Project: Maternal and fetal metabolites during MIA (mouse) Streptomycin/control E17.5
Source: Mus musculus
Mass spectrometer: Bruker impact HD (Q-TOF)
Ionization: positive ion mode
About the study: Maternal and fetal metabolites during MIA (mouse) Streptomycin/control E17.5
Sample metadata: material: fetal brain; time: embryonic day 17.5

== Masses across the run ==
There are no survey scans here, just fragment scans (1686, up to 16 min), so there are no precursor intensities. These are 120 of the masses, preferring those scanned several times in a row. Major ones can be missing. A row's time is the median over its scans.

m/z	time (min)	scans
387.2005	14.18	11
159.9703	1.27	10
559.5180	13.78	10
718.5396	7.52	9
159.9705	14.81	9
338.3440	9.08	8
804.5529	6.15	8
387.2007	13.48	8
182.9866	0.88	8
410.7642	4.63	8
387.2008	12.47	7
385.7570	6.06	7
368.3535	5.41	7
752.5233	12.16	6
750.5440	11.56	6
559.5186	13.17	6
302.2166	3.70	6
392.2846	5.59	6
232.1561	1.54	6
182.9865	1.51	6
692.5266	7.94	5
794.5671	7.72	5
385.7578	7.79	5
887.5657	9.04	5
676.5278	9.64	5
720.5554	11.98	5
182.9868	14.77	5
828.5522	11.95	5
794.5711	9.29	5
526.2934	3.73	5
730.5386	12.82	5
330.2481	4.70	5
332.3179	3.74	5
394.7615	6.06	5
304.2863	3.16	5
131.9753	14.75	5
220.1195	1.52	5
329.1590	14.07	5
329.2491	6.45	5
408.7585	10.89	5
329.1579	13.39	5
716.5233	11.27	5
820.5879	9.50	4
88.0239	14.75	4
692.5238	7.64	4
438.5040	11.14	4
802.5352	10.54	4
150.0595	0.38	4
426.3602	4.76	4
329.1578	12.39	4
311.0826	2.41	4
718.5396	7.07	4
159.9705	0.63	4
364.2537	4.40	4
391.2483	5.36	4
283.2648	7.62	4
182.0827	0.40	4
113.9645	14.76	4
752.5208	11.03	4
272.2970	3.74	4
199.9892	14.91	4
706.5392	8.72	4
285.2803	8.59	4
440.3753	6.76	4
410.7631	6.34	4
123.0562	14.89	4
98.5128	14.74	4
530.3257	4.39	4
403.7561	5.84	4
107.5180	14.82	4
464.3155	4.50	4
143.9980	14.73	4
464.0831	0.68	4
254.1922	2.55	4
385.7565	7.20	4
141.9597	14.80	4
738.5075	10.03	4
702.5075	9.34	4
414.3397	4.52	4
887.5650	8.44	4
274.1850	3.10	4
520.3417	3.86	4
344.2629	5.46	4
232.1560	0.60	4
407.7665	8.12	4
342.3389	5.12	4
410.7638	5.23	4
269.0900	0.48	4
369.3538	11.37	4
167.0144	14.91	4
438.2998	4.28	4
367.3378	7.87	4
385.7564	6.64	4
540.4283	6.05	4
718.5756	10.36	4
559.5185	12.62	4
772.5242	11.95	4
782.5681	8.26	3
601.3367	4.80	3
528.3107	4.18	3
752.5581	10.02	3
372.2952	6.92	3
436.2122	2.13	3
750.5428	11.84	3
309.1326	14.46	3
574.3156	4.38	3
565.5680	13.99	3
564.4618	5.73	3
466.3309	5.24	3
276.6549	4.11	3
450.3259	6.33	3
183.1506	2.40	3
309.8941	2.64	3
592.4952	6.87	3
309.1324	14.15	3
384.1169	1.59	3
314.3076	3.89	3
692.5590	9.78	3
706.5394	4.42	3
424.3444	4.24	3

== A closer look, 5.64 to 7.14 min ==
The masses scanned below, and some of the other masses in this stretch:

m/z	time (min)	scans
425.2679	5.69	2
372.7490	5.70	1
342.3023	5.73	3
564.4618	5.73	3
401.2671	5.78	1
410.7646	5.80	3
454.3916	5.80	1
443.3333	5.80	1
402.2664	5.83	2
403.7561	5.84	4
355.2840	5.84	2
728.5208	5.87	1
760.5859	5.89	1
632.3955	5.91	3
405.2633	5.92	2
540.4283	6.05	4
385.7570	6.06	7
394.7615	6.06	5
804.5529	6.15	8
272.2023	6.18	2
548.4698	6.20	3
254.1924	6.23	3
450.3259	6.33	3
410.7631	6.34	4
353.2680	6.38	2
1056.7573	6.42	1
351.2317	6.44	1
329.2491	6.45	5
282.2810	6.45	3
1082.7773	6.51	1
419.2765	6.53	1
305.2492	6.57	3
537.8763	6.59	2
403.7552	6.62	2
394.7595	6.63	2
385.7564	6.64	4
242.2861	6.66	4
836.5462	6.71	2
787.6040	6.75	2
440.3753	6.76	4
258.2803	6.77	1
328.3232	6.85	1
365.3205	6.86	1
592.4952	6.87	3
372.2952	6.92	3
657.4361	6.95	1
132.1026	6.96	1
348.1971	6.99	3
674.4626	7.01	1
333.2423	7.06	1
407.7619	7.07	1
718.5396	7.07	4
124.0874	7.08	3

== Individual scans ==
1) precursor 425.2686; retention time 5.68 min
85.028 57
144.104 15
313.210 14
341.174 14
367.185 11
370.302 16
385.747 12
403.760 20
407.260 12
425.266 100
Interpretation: Ion formula probably C25H38NaO4+. This ion alone may not settle the call.

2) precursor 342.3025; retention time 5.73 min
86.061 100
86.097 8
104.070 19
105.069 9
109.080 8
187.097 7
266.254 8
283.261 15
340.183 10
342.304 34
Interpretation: Ion C20H40NO3+, likely [M+H]+ of C20H39NO3; structure open.
Structure candidates for C20H39NO3 [M+H]+, most likely first: 31% GABA-C16:0, CCCCCCCCCCCCCCCC(=O)NCCCC(=O)O; 69% not listed
Peaks: m/z 86.061 C4H8NO+; m/z 86.097 C5H12N+; m/z 342.304 C20H40NO3+ (precursor)

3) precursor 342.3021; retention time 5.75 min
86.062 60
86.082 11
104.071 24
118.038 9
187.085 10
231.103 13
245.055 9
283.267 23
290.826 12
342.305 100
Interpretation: Likely GABA-C16:0, CCCCCCCCCCCCCCCC(=O)NCCCC(=O)O or a close isomer (C20H39NO3, [M+H]+).

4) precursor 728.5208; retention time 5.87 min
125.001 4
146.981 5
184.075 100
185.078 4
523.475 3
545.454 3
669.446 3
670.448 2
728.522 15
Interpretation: Ion formula probably C38H76NNaO8P+. Class: Glycerophospholipids.

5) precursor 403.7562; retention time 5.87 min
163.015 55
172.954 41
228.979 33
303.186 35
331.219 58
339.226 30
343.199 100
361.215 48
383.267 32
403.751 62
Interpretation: Not annotated.

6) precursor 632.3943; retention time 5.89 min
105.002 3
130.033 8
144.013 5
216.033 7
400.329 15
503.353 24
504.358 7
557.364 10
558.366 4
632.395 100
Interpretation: Ion C31H58N3O8S+, likely [M+H]+ of C31H57N3O8S; structure open. Class: Carboxylic acids and derivatives.
Structure candidates for C31H57N3O8S [M+H]+, most likely first: 22% CCCCCCCCCCCCCCCCCCOC(=O)CCSCC(NC(=O)CCC(N)C(=O)O)C(=O)NCC(=O)O (in silico); 78% not listed
Peaks: m/z 105.002 C3H5O2S+; m/z 130.033 C5H8NOS+; m/z 144.013 C5H6NO2S+; m/z 216.033 C8H10NO4S+; m/z 400.329 C23H46NO2S+; m/z 557.364 C29H53N2O6S+ (C2H5NO2 lost); m/z 632.395 C31H58N3O8S+ (precursor)

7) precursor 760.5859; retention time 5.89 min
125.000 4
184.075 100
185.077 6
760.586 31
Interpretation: Lipid: PC 34:1 (C42H82NO8P, [M+H]+).
Peaks: m/z 184.075 C5H15NO4P+; m/z 760.586 C42H83NO8P+ (precursor)

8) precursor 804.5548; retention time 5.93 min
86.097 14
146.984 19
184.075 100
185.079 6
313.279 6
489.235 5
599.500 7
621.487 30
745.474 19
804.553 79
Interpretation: Ion formula probably C44H80NNaO8P+. Class: Glycerophospholipids.
Peaks: m/z 86.097 C5H12N+; m/z 804.553 C44H80NNaO8P+ (precursor)

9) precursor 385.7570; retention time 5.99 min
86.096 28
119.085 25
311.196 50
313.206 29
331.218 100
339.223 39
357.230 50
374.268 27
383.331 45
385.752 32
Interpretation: Fragments with one fitting formula: 86.096 C5H12N+.

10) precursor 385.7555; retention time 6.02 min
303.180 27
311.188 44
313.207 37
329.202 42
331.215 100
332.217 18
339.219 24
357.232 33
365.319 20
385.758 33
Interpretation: Unknown.

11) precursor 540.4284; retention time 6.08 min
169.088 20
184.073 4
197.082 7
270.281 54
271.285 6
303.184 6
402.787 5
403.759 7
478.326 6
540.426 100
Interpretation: Tentative formulas, best first: C31H58NO6+ 0.26.

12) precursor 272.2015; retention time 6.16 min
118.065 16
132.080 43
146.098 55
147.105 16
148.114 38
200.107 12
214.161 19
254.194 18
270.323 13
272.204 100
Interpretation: The ion is C18H26NO+.
Peaks: m/z 118.065 C8H8N+; m/z 132.080 C9H10N+; m/z 146.098 C10H12N+; m/z 148.114 C10H14N+; m/z 200.107 C13H14NO+ (C5H12 lost); m/z 214.161 C15H20N+ (C3H6O lost); m/z 254.194 C18H24N+ (H2O lost); m/z 272.204 C18H26NO+ (precursor)

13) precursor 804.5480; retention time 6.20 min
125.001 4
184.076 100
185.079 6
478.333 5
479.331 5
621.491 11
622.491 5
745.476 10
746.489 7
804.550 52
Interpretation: The ion is C44H80NNaO8P+. Class: Glycerophospholipids.

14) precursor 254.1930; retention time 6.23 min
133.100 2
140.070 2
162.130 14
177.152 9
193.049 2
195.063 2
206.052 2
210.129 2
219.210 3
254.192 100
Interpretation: Fragments with one fitting formula: 162.130 C11H16N+. Tentative formulas, best first: C18H24N+ 0.46.

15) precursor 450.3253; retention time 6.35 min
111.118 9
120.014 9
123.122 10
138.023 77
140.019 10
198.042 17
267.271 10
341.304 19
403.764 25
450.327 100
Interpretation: Fragments with one fitting formula: 111.118 C8H15+.

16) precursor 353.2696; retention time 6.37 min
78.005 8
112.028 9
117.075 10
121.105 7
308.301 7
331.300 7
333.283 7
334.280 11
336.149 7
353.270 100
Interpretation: Ion formula probably C19H38NaO4+. This ion alone may not settle the call.

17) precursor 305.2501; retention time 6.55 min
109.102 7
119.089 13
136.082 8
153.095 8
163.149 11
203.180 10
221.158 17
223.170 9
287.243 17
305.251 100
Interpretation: The ion is C20H33O2+.

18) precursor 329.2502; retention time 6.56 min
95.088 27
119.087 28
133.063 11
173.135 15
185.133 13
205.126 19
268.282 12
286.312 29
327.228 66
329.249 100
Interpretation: The ion is C22H33O2+. This scan alone may not settle the call.

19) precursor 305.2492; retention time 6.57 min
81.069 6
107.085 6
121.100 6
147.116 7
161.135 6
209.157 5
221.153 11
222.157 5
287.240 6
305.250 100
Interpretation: The ion is C20H33O2+.

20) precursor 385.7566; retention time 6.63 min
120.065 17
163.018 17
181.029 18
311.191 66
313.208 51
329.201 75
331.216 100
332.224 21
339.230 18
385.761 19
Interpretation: No confident match or formula.

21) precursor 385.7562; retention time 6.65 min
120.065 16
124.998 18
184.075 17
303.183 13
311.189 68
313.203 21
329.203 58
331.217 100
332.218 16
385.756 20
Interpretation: Fragments with one fitting formula: 120.065 C4H10NO3+.

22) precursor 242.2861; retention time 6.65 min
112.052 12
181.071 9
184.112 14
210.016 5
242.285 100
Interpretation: Ion formula probably C16H36N+. This scan alone may not settle the call.

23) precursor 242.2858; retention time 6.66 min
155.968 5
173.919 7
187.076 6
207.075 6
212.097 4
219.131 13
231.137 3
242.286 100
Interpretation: Ion formula probably C16H36N+. This scan alone may not settle the call.

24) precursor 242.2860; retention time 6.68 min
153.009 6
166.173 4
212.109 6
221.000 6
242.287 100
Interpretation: Ion formula probably C16H36N+.

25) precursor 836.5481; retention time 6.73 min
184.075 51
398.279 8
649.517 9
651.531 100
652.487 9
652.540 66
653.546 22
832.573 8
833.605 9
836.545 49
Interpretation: Ion C46H79NO10P+, likely [M+H]+ of C46H78NO10P; structure open. Class: Glycerophospholipids.

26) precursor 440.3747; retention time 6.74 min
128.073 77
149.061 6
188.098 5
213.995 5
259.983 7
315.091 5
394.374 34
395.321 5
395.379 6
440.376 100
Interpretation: Ion formula probably C26H50NO4+.
Peaks: m/z 128.073 C6H10NO2+; m/z 149.061 C9H9O2+; m/z 394.374 C25H48NO2+ (CH2O2 lost); m/z 395.321 C24H43O4+ (C2H7N lost); m/z 440.376 C26H50NO4+ (precursor)

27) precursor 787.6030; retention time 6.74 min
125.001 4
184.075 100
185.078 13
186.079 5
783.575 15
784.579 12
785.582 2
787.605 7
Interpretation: The ion is C44H85NO8P+. Class: Glycerophospholipids. What was isolated is the M+1 isotope of that ion.

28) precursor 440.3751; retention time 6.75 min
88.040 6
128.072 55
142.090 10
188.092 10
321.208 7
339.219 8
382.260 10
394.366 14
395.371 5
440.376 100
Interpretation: Ion formula probably C26H50NO4+.
Peaks: m/z 88.040 C3H6NO2+; m/z 128.072 C6H10NO2+; m/z 188.092 C8H14NO4+; m/z 440.376 C26H50NO4+ (precursor)

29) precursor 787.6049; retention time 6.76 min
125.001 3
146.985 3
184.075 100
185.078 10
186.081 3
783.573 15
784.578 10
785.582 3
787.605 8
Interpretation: Ion formula probably C44H85NO8P+. Class: Glycerophospholipids. What was isolated is the M+1 isotope of that ion.

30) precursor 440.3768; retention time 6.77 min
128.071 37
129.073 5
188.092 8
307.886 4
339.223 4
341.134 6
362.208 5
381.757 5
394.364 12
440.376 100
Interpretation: Ion formula probably C26H50NO4+. This scan alone may not settle the call.

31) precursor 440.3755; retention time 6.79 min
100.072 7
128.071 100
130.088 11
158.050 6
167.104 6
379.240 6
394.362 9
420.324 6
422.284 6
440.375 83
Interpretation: Ion formula probably C26H50NO4+. This scan alone may not settle the call.
Peaks: m/z 128.071 C6H10NO2+; m/z 130.088 C6H12NO2+; m/z 440.375 C26H50NO4+ (precursor)

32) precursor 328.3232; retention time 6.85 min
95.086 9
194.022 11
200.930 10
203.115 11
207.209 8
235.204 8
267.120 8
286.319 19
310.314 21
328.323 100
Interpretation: Ion formula probably C20H42NO2+.

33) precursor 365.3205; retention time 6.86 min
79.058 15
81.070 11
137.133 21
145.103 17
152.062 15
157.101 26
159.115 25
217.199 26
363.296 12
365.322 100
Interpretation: Fragments with one fitting formula: 145.103 C11H13+, 81.070 C6H9+.

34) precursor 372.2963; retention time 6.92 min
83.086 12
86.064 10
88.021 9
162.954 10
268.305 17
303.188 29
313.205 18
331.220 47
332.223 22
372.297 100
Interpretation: Fragments with one fitting formula: 83.086 C6H11+.

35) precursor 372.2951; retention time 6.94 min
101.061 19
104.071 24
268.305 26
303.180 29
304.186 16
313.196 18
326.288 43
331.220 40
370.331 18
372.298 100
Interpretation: Fragments with one fitting formula: 104.071 C4H10NO2+.

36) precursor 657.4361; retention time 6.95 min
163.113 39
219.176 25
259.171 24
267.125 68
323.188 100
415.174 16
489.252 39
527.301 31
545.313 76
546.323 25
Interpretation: [M+H]+ of C39H60O8; a weak lead is CC(C)(C)c1cc(CCC(=O)OCC(CO)(CO)COC(=O)CCc2cc(C(C)(C)C)c(O)c(C(C)(C)C)c2)cc(C(C)(C)C)c1O or something close to it. Class: Benzene and substituted derivatives.
Structure candidates for C39H60O8 [M+H]+, most likely first: 36% CC(C)(C)c1cc(CCC(=O)OCC(CO)(CO)COC(=O)CCc2cc(C(C)(C)C)c(O)c(C(C)(C)C)c2)cc(C(C)(C)C)c1O; 4% CC(C)(C)c1cc(CCC(=O)OCC(C)(COC(=O)CCc2cc(C(C)(C)C)c(O)c(C(C)(C)C)c2)C(O)O)cc(C(C)(C)C)c1O; 60% not listed
Peaks: m/z 163.113 C11H15O+; m/z 219.176 C15H23O+; m/z 259.171 C17H23O2+; m/z 267.125 C14H19O5+; m/z 323.188 C18H27O5+; m/z 489.252 C27H37O8+; m/z 527.301 C31H43O7+; m/z 545.313 C31H45O8+

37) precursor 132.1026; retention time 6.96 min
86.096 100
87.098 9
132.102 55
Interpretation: [M+H]+ of C6H13NO2; a weak lead is Leucine, CC(C)CC(N)C(=O)O or something close to it. Class: Carboxylic acids and derivatives.
Peaks: m/z 86.096 C5H12N+ (CH2O2 lost); m/z 132.102 C6H14NO2+ (precursor)

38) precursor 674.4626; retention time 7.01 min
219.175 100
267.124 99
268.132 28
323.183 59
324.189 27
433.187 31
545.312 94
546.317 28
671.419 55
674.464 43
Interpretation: Comes out with scan 36, and the two masses fit one molecule, C39H60O8, as [M+H]+ there and [M+NH4]+ here. [M+NH4]+ of C39H60O8; a weak lead is CC(C)(C)c1cc(CCC(=O)OCC(CO)(CO)COC(=O)CCc2cc(C(C)(C)C)c(O)c(C(C)(C)C)c2)cc(C(C)(C)C)c1O or something close to it. Class: Benzene and substituted derivatives.
Structure candidates for C39H60O8 [M+NH4]+, most likely first: 44% CC(C)(C)c1cc(CCC(=O)OCC(CO)(CO)COC(=O)CCc2cc(C(C)(C)C)c(O)c(C(C)(C)C)c2)cc(C(C)(C)C)c1O; 56% not listed
Peaks: m/z 219.175 C15H23O+; m/z 267.124 C14H19O5+; m/z 323.183 C25H23+; m/z 433.187 C23H29O8+; m/z 545.312 C31H45O8+; m/z 674.464 C39H64NO8+ (precursor)

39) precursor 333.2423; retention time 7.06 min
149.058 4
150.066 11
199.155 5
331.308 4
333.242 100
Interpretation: Ion formula probably C19H34NaO3+. This ion alone may not settle the call.
Peaks: m/z 149.058 C7H10NaO2+; m/z 333.242 C19H34NaO3+ (precursor)

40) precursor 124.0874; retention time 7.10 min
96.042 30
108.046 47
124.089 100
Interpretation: Ion formula probably C6H10N3+. This scan alone may not settle the call.

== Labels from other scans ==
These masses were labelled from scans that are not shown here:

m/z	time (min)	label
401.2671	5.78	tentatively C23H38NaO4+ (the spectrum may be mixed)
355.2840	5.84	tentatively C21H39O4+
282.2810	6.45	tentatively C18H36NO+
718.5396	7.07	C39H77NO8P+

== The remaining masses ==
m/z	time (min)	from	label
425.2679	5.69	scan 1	tentatively C25H38NaO4+
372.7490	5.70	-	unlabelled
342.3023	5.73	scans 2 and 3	likely GABA-C16:0 or an isomer, C20H39NO3 [M+H]+
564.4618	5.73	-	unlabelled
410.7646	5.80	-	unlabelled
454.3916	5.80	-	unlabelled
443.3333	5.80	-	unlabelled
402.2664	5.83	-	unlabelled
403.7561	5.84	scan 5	unlabelled
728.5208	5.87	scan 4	tentatively C38H76NNaO8P+
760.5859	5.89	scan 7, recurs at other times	PC 34:1, C42H82NO8P [M+H]+ (perhaps background, or a peak's tail)
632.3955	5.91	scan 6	probably C31H57N3O8S [M+H]+
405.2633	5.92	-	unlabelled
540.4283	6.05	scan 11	unlabelled
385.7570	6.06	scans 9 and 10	unlabelled
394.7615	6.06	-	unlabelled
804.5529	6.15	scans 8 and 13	tentatively C44H80NNaO8P+
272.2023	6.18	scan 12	C18H26NO+
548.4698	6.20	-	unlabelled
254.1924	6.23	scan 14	unlabelled
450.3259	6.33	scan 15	unlabelled
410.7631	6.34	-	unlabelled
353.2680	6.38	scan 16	tentatively C19H38NaO4+
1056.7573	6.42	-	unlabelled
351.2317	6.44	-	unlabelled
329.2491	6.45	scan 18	probably C22H33O2+
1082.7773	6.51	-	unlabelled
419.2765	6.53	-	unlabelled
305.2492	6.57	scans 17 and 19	probably C20H33O2+
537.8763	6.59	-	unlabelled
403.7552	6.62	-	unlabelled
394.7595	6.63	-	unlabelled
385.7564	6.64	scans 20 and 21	unlabelled
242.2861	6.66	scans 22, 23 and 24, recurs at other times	tentatively C16H36N+ (perhaps background, or a peak's tail)
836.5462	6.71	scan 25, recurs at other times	probably C46H78NO10P [M+H]+ (perhaps background, or a peak's tail)
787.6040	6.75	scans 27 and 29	perhaps an isotope peak of C44H85NO8P+
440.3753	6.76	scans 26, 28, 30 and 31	tentatively C26H50NO4+
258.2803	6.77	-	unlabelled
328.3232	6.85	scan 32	tentatively C20H42NO2+
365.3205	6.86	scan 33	unlabelled
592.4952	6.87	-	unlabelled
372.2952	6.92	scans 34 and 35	unlabelled
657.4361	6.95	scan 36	tentatively CC(C)(C)c1cc(CCC(=O)OCC(CO)(CO)COC(=O)CCc2cc(C(C)(C)C)c(O)c(C(C)(C)C)c2)cc(C(C)(C)C)c1O or an isomer, C39H60O8 [M+H]+, usually a lab contaminant
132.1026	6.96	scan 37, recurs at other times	tentatively Leucine or an isomer, C6H13NO2 [M+H]+ (perhaps background, or a peak's tail)
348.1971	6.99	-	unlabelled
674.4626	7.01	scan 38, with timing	probably [M+NH4]+ of the molecule that gives 657.4361 (C39H60O8), usually a lab contaminant
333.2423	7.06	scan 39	tentatively C19H34NaO3+
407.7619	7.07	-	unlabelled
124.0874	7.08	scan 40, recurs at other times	tentatively C6H10N3+ (perhaps background, or a peak's tail)

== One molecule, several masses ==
- At 6.95 min, 2 masses probably come from one molecule, tentatively CC(C)(C)c1cc(CCC(=O)OCC(CO)(CO)COC(=O)CCc2cc(C(C)(C)C)c(O)c(C(C)(C)C)c2)cc(C(C)(C)C)c1O or an isomer (C39H60O8), usually a lab contaminant: 657.4361 [M+H]+ and 674.4626 [M+NH4]+.